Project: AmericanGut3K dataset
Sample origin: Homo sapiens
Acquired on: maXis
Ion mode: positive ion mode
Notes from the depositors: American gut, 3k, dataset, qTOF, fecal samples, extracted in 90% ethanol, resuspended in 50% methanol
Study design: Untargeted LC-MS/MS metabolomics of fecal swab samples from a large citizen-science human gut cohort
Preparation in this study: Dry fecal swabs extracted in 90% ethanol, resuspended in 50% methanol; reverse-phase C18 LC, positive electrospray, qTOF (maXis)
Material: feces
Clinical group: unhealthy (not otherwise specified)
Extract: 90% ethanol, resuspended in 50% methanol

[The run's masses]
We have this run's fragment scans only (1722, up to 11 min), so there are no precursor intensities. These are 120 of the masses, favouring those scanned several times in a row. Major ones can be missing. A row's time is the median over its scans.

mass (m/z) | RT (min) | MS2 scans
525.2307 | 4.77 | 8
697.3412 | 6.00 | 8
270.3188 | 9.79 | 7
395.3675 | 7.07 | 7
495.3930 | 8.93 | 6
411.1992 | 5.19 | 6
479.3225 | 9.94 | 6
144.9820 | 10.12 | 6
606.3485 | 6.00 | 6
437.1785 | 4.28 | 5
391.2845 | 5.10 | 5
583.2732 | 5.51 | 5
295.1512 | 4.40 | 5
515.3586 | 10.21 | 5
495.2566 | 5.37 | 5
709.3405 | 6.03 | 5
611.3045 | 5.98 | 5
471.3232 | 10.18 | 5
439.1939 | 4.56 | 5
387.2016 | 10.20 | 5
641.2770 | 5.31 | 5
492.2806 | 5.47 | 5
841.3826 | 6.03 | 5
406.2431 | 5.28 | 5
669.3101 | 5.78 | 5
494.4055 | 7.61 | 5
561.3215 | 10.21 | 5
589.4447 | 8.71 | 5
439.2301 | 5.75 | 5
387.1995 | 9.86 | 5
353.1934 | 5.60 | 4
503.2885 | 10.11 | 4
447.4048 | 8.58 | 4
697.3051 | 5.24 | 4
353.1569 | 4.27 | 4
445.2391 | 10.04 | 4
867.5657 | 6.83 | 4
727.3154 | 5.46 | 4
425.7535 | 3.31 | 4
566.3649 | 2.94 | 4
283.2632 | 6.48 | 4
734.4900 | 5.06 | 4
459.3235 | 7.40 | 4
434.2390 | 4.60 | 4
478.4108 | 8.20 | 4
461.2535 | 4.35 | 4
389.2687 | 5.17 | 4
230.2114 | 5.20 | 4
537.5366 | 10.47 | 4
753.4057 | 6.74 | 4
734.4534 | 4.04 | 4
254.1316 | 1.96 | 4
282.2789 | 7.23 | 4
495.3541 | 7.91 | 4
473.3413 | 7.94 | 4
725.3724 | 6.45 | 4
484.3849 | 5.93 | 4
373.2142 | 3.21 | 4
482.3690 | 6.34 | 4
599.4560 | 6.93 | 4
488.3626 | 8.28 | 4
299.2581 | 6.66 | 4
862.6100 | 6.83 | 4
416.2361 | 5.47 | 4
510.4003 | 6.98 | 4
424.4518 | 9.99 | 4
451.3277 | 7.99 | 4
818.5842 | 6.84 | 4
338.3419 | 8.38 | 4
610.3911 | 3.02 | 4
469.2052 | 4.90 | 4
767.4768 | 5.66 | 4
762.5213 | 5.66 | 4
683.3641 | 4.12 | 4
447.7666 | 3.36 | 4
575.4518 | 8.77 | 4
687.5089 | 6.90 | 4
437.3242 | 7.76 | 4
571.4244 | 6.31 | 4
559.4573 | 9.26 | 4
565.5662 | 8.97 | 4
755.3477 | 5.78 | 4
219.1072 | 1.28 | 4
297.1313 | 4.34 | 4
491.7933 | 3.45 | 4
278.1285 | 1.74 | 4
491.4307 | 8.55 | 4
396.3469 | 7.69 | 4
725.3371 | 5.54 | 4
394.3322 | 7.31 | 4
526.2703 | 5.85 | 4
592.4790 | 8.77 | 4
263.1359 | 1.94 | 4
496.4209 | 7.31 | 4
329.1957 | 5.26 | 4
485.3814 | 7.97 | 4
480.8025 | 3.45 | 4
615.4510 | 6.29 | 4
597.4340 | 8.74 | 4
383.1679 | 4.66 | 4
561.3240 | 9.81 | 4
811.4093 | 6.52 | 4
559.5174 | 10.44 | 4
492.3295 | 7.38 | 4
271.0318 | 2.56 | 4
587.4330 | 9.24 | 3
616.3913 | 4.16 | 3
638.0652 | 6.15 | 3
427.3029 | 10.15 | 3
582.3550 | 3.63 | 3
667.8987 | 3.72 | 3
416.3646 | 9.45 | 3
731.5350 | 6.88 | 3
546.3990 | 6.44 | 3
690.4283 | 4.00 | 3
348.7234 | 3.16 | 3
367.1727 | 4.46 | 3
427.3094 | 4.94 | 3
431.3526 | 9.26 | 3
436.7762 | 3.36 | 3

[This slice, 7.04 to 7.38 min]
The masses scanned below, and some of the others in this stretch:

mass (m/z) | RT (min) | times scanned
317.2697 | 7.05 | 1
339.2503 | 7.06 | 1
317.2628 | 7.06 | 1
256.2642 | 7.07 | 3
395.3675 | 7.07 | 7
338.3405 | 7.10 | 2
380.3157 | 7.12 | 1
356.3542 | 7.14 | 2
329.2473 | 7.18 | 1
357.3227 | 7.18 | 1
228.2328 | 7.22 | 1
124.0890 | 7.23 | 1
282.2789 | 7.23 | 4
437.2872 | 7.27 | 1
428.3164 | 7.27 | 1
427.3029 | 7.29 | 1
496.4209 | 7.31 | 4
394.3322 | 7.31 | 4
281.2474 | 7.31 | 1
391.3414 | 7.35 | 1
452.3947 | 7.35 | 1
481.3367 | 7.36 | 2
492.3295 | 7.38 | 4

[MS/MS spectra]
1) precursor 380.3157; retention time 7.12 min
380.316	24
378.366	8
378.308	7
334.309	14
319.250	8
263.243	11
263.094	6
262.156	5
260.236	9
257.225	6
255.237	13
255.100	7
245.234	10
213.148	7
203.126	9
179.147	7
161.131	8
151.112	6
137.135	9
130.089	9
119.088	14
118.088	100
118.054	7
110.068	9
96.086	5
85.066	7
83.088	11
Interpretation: The ion is C23H42NO3+.

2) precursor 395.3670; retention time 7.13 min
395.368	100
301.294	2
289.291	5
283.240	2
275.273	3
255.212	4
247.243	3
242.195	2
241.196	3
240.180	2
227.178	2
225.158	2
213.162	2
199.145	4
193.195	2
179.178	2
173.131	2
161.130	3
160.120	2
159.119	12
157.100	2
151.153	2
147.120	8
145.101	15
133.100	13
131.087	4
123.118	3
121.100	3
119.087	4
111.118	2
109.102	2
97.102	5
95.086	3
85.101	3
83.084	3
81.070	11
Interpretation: Ion formula probably C29H47+. Class: Steroids and steroid derivatives.
Possible structures (probability):
19% Ikshusterol, CCC(CCC(C)C1CCC2C3C(O)C=C4CC(O)CCC4(C)C3CCC12C)C(C)C as [M+H-2H2O]+
4% Stigmast-4-ene-3,6-diol, CCC(CCC(C)C1CCC2C3CC(O)C4=CC(O)CCC4(C)C3CCC12C)C(C)C as [M+H-2H2O]+
4% CCC(CCC(C)C1CCC2C3C=CC4=CC=CCC4(C)C3CCC12C)C(C)C as [M+H]+
73% not listed
Assigned peaks:
81.070 C6H9+
83.084 C6H11+
85.101 C6H13+
95.086 C7H11+
97.102 C7H13+
109.102 C8H13+
121.100 C9H13+
123.118 C9H15+
145.101 C11H13+
157.100 C12H13+
173.131 C13H17+
193.195 C14H25+
227.178 C17H23+
247.243 C18H31+
275.273 C20H35+
283.240 C21H31+
395.368 C29H47+ (precursor)

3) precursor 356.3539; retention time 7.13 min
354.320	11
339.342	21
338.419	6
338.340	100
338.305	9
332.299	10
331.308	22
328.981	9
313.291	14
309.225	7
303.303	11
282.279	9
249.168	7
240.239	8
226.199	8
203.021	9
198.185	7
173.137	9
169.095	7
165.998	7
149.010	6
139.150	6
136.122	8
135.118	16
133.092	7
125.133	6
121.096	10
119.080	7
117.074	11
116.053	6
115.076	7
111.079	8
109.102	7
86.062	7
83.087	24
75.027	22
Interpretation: Ion formula probably C22H46NO2+.

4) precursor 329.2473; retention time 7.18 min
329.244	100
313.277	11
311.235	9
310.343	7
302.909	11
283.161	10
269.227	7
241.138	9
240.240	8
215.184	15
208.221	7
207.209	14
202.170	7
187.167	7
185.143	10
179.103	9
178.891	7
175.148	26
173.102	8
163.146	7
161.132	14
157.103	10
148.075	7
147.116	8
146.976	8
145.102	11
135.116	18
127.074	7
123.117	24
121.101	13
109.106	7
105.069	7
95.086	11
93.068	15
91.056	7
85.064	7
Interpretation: Mass differences fit H2O to 311.235, C2H4O2 to 269.227. Tentative formulas, best first: C22H33O2+ 0.86. Top candidate: [M+H]+ of C22H32O2. If C22H33O2+: assigned ions: 311.235 C22H31O+, 269.227 C20H29+, 175.148 C13H19+, 161.132 C12H17+, 147.116 C11H15+, 135.116 C10H15+, 127.074 C7H11O2+, 123.117 C9H15+, 121.101 C9H13+, 95.086 C7H11+, 85.064 C5H9O+.

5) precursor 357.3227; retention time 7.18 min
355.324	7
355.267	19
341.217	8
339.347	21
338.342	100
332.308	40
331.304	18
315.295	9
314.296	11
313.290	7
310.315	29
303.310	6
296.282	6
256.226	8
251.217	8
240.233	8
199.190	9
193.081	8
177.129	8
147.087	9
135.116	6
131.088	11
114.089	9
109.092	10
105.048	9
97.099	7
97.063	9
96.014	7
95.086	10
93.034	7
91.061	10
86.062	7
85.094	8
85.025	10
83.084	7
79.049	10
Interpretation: Small ions: 95.086 C7H11+, 93.034 C6H5O+.

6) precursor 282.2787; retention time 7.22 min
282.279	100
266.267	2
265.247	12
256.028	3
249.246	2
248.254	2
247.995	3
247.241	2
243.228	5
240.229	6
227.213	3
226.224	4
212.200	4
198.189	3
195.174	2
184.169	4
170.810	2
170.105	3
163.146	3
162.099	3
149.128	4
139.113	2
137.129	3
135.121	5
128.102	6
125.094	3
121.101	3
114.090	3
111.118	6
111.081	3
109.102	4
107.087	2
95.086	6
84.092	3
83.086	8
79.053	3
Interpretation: The ion is C18H36NO+.

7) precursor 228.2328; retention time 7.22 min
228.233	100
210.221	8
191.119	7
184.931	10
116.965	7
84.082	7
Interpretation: Ion formula probably C14H30NO+.

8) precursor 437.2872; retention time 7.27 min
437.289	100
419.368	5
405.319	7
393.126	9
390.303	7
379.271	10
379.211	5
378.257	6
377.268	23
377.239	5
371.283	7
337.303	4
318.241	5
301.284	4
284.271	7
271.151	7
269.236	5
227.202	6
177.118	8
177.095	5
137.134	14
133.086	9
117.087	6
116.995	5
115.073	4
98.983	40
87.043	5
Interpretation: Ion formula probably C23H42NaO6+. This scan alone may not settle the call.

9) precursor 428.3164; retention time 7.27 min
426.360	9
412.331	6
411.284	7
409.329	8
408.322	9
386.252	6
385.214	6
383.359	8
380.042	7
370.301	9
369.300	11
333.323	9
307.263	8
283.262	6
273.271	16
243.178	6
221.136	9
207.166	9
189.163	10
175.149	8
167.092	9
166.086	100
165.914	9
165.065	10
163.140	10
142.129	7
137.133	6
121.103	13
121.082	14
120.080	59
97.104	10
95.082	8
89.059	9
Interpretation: Small ions: 120.080 C8H10N+, 89.059 C4H9O2+. Possible markers: 120.080 (phenylalanine immonium). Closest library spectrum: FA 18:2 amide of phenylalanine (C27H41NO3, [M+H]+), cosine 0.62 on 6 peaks; too weak to name it.

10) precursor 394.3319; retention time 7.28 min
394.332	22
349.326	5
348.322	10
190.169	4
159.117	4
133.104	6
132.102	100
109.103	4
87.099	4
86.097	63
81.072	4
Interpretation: A weak lead: FA 18:2 amide of leucine, C24H43NO3, [M+H]+. This scan alone may not settle the call.
Assigned peaks:
86.097 C5H12N+
132.102 C6H14NO2+
159.117 C12H15+
394.332 C24H44NO3+ (precursor)

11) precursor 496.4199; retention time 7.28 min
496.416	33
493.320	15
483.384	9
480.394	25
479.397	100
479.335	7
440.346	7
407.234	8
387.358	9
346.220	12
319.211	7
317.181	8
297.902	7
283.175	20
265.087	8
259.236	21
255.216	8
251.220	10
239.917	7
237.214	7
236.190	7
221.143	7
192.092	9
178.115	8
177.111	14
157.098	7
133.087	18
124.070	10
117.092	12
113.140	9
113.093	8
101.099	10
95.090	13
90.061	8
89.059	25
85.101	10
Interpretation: Likely formula C26H54O7 ([M+NH4]+, ion C26H58NO7+).

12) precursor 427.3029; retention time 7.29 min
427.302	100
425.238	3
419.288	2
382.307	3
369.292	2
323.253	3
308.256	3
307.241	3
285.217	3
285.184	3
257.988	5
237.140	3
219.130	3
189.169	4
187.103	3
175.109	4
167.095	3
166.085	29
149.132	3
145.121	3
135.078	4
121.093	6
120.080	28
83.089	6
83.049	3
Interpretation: Small ions: 149.132 C11H17+, 120.080 C8H10N+. Possible markers: 120.080 (phenylalanine immonium).

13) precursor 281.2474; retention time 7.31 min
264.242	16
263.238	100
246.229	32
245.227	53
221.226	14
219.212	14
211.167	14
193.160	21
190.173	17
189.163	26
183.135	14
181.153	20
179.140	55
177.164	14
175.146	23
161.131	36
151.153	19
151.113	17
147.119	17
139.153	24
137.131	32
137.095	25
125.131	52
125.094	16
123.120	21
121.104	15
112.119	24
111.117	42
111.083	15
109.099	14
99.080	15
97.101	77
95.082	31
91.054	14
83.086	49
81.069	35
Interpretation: The ion is C18H33O2+. This scan alone may not settle the call.

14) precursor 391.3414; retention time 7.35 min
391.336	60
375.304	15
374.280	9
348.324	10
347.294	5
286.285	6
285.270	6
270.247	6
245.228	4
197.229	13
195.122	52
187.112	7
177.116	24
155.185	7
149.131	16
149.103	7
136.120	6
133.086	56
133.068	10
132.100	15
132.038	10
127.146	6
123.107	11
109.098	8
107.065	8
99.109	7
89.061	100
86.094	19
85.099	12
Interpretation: Small ions: 89.061 C4H9O2+. Possible markers: 89.061 (polyethylene glycol unit).

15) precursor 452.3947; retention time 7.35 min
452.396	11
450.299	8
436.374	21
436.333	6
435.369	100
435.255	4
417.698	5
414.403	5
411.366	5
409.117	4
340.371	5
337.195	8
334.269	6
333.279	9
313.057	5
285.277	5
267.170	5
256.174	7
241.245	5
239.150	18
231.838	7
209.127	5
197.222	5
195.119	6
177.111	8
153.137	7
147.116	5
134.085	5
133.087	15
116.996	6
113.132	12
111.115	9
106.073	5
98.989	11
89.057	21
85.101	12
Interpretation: Likely formula C24H50O6 ([M+NH4]+, ion C24H54NO6+). Class: Organooxygen compounds. This scan alone may not settle the call.
Possible structures for C24H50O6 [M+NH4]+ (probability):
47% CCCCCCCCCCCCCCOCCOCCOCCOCCOCCO
53% not listed
Assigned peaks:
85.101 C6H13+
113.132 C8H17+
147.116 C11H15+
435.369 C24H51O6+ loss of NH3
452.396 C24H54NO6+ (precursor)

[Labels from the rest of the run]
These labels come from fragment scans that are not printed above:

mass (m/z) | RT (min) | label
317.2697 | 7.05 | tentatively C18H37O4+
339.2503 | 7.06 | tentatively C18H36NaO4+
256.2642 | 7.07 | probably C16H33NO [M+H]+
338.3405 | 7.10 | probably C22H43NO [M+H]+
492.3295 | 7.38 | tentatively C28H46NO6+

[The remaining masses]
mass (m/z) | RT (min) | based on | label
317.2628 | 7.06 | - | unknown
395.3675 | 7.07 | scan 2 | tentatively C29H47+
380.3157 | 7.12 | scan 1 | probably C23H42NO3+
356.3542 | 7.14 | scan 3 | tentatively C22H46NO2+
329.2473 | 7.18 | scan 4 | unknown
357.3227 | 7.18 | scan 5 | unknown
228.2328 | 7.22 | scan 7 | tentatively C14H30NO+
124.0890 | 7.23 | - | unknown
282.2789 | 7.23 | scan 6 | probably C18H36NO+
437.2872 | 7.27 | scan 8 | tentatively C23H42NaO6+
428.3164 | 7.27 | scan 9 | unknown
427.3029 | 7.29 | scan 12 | unknown
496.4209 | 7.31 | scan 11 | probably C26H54O7 [M+NH4]+
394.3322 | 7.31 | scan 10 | tentatively FA 18:2 amide of leucine, C24H43NO3 [M+H]+
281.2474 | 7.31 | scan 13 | probably C18H33O2+
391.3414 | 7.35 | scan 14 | unknown
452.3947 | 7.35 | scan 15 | probably C24H50O6 [M+NH4]+
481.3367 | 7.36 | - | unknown